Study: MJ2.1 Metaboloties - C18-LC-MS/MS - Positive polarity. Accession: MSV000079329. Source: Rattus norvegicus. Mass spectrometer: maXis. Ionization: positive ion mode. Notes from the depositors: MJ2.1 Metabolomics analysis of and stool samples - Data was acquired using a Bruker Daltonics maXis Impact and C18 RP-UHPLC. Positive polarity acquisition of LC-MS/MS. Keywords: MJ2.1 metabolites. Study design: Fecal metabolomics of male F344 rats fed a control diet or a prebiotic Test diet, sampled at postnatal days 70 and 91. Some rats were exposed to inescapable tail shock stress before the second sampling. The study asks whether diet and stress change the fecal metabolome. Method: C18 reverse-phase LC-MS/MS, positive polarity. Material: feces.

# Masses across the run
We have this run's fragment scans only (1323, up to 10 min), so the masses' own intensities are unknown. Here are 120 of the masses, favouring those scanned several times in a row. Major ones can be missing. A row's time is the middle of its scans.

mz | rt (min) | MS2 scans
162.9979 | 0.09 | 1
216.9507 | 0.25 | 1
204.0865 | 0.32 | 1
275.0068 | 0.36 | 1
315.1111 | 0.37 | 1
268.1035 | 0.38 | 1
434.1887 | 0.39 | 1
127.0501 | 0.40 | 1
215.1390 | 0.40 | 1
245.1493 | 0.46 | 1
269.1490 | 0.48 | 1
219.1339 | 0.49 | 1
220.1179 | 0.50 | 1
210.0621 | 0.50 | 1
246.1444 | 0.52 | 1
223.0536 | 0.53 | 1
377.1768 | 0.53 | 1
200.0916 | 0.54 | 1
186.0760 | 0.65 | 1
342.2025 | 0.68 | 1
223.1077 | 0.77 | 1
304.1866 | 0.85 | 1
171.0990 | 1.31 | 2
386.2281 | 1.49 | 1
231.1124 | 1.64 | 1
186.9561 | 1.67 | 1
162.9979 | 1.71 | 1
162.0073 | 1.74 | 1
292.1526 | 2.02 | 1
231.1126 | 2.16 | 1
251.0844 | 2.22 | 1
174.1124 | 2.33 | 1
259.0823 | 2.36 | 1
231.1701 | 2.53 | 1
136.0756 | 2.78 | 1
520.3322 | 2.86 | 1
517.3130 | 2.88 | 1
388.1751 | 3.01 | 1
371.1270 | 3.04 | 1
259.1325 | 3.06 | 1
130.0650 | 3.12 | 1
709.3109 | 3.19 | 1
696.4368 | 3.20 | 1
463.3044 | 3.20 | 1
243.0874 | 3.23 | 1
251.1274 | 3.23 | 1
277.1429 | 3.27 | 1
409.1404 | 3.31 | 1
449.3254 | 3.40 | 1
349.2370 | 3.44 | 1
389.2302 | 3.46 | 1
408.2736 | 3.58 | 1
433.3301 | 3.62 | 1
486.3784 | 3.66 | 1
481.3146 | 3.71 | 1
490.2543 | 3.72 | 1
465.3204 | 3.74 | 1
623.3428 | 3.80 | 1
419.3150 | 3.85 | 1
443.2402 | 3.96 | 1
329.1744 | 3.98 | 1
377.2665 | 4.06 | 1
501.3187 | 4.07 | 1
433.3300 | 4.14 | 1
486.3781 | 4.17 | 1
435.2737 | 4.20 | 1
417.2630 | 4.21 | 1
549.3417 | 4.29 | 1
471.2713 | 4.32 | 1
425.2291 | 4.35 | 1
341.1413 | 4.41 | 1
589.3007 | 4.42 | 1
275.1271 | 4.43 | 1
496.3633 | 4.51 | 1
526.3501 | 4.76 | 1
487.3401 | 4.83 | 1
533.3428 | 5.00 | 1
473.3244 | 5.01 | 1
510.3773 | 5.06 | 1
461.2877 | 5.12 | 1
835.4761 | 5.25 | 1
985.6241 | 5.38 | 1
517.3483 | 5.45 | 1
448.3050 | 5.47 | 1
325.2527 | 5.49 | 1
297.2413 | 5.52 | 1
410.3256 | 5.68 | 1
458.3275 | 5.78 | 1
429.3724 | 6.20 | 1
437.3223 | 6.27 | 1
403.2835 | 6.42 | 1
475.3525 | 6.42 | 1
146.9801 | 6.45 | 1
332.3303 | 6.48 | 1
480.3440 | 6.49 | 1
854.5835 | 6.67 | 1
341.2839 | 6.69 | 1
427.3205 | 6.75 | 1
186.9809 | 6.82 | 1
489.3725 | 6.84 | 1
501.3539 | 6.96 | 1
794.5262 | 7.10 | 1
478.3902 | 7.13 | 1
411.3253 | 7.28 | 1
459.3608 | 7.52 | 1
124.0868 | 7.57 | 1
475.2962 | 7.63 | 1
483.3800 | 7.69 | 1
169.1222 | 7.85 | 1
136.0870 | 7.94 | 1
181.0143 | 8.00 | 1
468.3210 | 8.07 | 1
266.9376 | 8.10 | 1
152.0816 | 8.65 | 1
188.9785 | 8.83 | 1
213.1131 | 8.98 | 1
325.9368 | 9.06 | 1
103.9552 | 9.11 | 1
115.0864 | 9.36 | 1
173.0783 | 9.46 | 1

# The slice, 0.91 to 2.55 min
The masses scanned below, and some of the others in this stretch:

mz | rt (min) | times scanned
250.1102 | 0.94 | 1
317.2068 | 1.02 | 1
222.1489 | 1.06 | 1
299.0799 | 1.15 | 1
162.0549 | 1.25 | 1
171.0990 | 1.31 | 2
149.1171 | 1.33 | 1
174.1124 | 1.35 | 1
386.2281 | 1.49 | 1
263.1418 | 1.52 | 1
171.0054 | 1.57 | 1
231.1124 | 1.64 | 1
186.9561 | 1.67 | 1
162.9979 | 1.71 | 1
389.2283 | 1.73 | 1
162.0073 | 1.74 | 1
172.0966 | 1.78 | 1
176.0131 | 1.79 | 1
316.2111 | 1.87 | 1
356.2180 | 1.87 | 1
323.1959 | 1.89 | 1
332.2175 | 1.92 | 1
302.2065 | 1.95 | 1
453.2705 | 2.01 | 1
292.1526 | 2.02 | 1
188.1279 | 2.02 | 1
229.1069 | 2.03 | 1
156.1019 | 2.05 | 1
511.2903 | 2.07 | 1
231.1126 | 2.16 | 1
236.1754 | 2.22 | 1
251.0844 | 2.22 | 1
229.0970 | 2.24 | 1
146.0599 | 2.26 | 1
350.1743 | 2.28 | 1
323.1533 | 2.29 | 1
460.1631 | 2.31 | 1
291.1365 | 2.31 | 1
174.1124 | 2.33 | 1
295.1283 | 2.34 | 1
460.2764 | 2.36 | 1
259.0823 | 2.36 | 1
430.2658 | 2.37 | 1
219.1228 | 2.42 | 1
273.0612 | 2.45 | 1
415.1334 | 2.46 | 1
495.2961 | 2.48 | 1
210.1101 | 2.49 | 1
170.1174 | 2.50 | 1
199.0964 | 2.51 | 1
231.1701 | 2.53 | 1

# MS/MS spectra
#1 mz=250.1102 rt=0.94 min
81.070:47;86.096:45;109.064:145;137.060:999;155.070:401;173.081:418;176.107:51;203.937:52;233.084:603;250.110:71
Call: C10H20NO4S+; most likely C10H16O4S as [M+NH4]+. No structure assigned. (p = 0.92).
Peak formulas, by exact mass: 81.070 C6H9+ | 109.064 C7H9O+ | 137.060 C8H9O2+ | 155.070 C8H11O3+ | 173.081 C8H13O4+ (C2H7NS lost) | 233.084 C10H17O4S+ (NH3 lost) | 250.110 C10H20NO4S+ precursor

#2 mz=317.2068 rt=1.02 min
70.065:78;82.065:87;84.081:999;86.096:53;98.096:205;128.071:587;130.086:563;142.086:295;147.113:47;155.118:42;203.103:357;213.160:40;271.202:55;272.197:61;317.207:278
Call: C15H29N2O5+; most likely C15H28N2O5 as [M+H]+. No structure assigned. (p = 0.88). Class: Carboxylic acids and derivatives.
Peak formulas, by exact mass: 70.065 C4H8N+ | 82.065 C5H8N+ | 84.081 C5H10N+ | 86.096 C5H12N+ | 98.096 C6H12N+ | 128.071 C6H10NO2+ | 130.086 C6H12NO2+ | 142.086 C7H12NO2+ | 147.113 C6H15N2O2+ | 155.118 C8H15N2O+ | 203.103 C8H15N2O4+ | 213.160 C11H21N2O2+ | 271.202 C14H27N2O3+ (CH2O2 lost) | 317.207 C15H29N2O5+ precursor

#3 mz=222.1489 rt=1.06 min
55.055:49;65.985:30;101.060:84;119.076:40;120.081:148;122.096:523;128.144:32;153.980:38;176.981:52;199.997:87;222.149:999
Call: The ion is C13H20NO2+. (p = 1.00).
Peak formulas, by exact mass: 55.055 C4H7+ | 101.060 C5H9O2+ | 120.081 C8H10N+ | 122.096 C8H12N+ | 222.149 C13H20NO2+ precursor

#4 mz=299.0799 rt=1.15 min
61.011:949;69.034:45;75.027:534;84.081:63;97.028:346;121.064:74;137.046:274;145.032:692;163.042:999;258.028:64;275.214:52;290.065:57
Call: [M+H]+ of 5'-Methylthioinosine (C11H14N4O4S); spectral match. CSCC1OC(n2cnc3c(=O)nc[nH]c32)C(O)C1O. Class: 5-deoxyribonucleosides.
Peak formulas, by exact mass: 61.011 C2H5S+ | 69.034 C4H5O+ | 75.027 C3H7S+ | 97.028 C5H5O2+ | 137.046 C5H5N4O+ | 145.032 C6H9O2S+ | 163.042 C6H11O3S+

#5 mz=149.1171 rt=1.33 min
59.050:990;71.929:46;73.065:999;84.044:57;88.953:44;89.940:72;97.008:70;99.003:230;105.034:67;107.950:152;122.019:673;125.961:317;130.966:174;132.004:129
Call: C7H17O3+; most likely C7H16O3 as [M+H]+. No structure assigned. (p = 0.94). Class: Organooxygen compounds.
Peak formulas, by exact mass: 59.050 C3H7O+ (C4H10O2 lost) | 73.065 C4H9O+ (C3H8O2 lost)

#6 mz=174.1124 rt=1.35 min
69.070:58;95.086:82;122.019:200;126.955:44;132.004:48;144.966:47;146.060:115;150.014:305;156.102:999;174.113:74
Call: The ion is C8H16NO3+. (p = 0.99).
Peak formulas, by exact mass: 69.070 C5H9+ | 95.086 C7H11+ (CH5NO3 lost) | 156.102 C8H14NO2+ (H2O lost) | 174.113 C8H16NO3+ precursor

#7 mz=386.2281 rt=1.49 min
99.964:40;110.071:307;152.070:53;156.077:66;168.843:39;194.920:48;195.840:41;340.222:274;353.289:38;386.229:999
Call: Ion formula probably C18H32N3O6+. (p = 0.62). Class: Carboxylic acids and derivatives.
Peak formulas, by exact mass: 110.071 C5H8N3+ | 152.070 C8H10NO2+ | 156.077 C6H10N3O2+ | 340.222 C17H30N3O4+ (CH2O2 lost) | 386.229 C18H32N3O6+ precursor

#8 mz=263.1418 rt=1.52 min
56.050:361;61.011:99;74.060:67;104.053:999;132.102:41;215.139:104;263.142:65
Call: C11H23N2O3S+; most likely C11H22N2O3S as [M+H]+. No structure assigned. (p = 0.99). Class: Carboxylic acids and derivatives.
Peak formulas, by exact mass: 56.050 C3H6N+ | 61.011 C2H5S+ | 74.060 C3H8NO+ | 104.053 C4H10NS+ | 132.102 C6H14NO2+ | 215.139 C10H19N2O3+ (CH4S lost) | 263.142 C11H23N2O3S+ precursor

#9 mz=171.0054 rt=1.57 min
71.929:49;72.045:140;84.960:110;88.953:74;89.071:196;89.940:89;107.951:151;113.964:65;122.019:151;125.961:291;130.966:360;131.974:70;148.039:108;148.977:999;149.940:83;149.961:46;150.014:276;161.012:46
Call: Reads as inorganic or metal-containing ion. (p = 0.80)

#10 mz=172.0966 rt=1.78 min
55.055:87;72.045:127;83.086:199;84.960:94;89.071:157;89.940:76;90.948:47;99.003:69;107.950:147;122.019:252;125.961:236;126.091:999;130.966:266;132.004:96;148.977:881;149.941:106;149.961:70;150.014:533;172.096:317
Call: Ion formula probably C8H14NO3+. This spectrum alone may not be enough to confirm it. Some main peaks are unassigned, so the spectrum may be mixed.

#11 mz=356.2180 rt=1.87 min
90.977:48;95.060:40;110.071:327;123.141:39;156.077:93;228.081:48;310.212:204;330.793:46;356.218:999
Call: C17H30N3O5+; most likely C17H29N3O5 as [M+H]+. No structure assigned. (p = 0.76). Class: Carboxylic acids and derivatives. A better scan would help confirm this.
Peak formulas, by exact mass: 95.060 C5H7N2+ | 110.071 C5H8N3+ | 156.077 C6H10N3O2+ | 310.212 C16H28N3O3+ (CH2O2 lost) | 356.218 C17H30N3O5+ precursor

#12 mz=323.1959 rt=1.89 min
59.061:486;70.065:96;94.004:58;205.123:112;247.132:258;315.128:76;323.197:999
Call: Ion formula probably C17H27N2O4+. A better scan would help confirm this. (p = 0.72).
Peak formulas, by exact mass: 59.061 C2H7N2+ | 70.065 C4H8N+ | 205.123 C13H17O2+ | 247.132 C15H19O3+ (C2H8N2O lost) | 323.197 C17H27N2O4+ precursor

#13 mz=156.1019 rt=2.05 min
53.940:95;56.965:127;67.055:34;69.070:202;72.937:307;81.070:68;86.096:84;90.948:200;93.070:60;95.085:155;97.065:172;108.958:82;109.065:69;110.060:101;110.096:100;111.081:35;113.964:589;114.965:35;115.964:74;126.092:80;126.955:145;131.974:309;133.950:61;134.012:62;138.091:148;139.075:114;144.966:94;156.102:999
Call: The ion is C8H14NO2+.

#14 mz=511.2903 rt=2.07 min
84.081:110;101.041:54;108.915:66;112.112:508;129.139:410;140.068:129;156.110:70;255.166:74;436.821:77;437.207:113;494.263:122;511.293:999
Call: Precursor loses NH3 to 494.263. Small ions: 129.139 C7H17N2+, 112.112 C7H14N+, 84.081 C5H10N+.

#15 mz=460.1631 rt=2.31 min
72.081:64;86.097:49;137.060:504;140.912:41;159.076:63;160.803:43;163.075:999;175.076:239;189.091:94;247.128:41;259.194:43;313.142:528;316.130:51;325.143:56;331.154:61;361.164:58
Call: C20H30NO9S+; most likely C20H26O9S as [M+NH4]+. No structure assigned. (p = 0.76).
Peak formulas, by exact mass: 137.060 C8H9O2+ | 163.075 C10H11O2+ | 175.076 C11H11O2+ | 189.091 C12H13O2+ | 313.142 C19H21O4+ | 331.154 C19H23O5+ | 361.164 C20H25O6+
Ranked candidates for C20H26O9S [M+NH4]+: COc1cc(CC(CO)C(COS(=O)(=O)O)Cc2ccc(O)c(OC)c2)ccc1O (in silico), p=11% | other, p=89%

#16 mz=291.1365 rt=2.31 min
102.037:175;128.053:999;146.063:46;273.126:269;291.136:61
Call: Ranked ion formulas (unconfirmed): C12H23N2O4S+ 0.80. If right, neutral C12H22N2O4S, [M+H]+. Under C12H23N2O4S+: fragment formulas: 273.126 C12H21N2O3S+, 146.063 C6H12NOS+, 128.053 C6H10NS+, 102.037 C4H8NS+. Precursor loses H2O to 273.126.

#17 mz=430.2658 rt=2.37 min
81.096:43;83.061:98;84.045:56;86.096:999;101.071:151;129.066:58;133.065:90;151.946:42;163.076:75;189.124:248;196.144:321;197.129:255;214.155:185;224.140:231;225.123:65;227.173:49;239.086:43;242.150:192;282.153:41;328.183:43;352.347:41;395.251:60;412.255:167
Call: C19H36N5O6+; most likely C19H35N5O6 as [M+H]+. No structure assigned. (p = 0.88). Class: Polypeptides.
Peak formulas, by exact mass: 83.061 C4H7N2+ | 84.045 C4H6NO+ | 86.096 C5H12N+ | 101.071 C4H9N2O+ | 129.066 C5H9N2O2+ | 133.065 C9H9O+ | 163.076 C10H11O2+ | 189.124 C8H17N2O3+ | 196.144 C10H18N3O+ | 197.129 C10H17N2O2+ | 214.155 C10H20N3O2+ | 224.140 C11H18N3O2+ | 225.123 C11H17N2O3+ | 242.150 C11H20N3O3+ | 412.255 C19H34N5O5+ (H2O lost)
Ranked candidates for C19H35N5O6 [M+H]+: CC(C)CC(NC(=O)C(N)CCC(N)=O)C(=O)NC(CC(C)C)C(=O)NCC(=O)O, p=17% | other, p=83%

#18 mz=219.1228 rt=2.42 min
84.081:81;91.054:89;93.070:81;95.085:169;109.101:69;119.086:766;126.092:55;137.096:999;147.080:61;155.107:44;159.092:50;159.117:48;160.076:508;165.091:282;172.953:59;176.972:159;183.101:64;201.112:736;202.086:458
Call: Tentatively 4-hydroxydecanedioic acid, O=C(O)CCCCCC(O)CCC(=O)O or a related isomer (C10H18O5, [M+H]+). (p = 0.66). Class: Hydroxy acids and derivatives.
Peak formulas, by exact mass: 91.054 C7H7+ | 93.070 C7H9+ | 95.085 C7H11+ | 109.101 C8H13+ | 119.086 C9H11+ | 137.096 C9H13O+ | 147.080 C10H11O+ | 155.107 C9H15O2+ (CH2O2 + H2O lost) | 165.091 C10H13O2+ (3 H2O lost) | 183.101 C10H15O3+ (2 H2O lost) | 201.112 C10H17O4+ (H2O lost)

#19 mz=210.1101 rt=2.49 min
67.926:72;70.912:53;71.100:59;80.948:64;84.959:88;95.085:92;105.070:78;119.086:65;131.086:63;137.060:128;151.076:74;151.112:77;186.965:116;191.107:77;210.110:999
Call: The ion is C9H17NNaO3+. Another ion of the same compound would help confirm this.

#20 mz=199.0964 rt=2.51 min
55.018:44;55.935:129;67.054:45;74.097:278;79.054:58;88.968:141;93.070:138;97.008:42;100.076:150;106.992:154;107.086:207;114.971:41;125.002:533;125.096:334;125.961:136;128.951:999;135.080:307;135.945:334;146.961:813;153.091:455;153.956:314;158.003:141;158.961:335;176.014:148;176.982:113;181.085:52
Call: Ion formula probably C10H15O4+. A better scan would help confirm this. Some main peaks are unassigned, so the spectrum may be mixed.

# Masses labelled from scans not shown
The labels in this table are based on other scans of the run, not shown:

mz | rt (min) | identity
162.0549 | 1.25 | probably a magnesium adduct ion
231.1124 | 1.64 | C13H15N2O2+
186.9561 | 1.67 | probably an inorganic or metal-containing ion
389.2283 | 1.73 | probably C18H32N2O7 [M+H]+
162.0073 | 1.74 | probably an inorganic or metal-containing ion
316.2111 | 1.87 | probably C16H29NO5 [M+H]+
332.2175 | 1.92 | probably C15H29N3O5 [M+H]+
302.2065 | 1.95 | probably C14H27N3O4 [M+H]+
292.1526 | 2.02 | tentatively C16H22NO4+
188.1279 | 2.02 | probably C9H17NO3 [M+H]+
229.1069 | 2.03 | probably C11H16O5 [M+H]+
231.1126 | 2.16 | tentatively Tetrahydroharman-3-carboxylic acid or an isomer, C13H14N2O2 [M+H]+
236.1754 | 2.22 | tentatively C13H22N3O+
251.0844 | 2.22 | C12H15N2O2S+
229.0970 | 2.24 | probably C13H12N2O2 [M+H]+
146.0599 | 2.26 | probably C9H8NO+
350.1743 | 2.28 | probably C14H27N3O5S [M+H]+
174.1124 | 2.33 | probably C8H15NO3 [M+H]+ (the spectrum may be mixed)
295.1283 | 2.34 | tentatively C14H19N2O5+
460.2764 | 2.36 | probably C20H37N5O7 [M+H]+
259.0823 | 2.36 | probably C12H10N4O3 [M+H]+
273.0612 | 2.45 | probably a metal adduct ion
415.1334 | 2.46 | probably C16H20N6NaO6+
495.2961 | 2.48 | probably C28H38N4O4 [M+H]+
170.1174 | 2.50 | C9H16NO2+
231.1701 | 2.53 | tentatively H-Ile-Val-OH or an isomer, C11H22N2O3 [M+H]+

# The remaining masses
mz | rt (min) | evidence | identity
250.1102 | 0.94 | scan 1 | probably C10H16O4S [M+NH4]+
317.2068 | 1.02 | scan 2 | probably C15H28N2O5 [M+H]+
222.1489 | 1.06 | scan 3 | C13H20NO2+
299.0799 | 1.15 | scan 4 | putatively 5'-Methylthioinosine, C11H14N4O4S [M+H]+
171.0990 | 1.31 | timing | probably [M+Na]+ of the molecule that gives 149.1171 (C7H16O3)
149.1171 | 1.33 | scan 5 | probably C7H16O3 [M+H]+
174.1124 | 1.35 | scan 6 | C8H16NO3+
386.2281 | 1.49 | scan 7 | tentatively C18H32N3O6+
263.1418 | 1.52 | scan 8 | probably C11H22N2O3S [M+H]+
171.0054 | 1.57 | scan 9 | probably an inorganic or metal-containing ion
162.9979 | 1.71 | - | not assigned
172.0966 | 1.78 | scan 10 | tentatively C8H14NO3+ (the spectrum may be mixed)
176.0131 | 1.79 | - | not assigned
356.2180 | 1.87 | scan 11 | probably C17H29N3O5 [M+H]+
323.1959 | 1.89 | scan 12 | tentatively C17H27N2O4+
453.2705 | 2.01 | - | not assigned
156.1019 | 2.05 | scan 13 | probably C8H14NO2+
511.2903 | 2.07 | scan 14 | not assigned
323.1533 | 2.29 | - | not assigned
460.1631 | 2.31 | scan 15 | probably C20H26O9S [M+NH4]+
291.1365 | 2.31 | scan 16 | not assigned
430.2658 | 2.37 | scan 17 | probably C19H35N5O6 [M+H]+
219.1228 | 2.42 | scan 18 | tentatively 4-hydroxydecanedioic acid or an isomer, C10H18O5 [M+H]+
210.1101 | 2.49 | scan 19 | probably C9H17NNaO3+
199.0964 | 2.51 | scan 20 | tentatively C10H15O4+ (the spectrum may be mixed)

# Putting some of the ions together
- At 1.33 min, 2 masses probably come from one molecule, C7H16O3: 149.1171 [M+H]+ and 171.0990 [M+Na]+.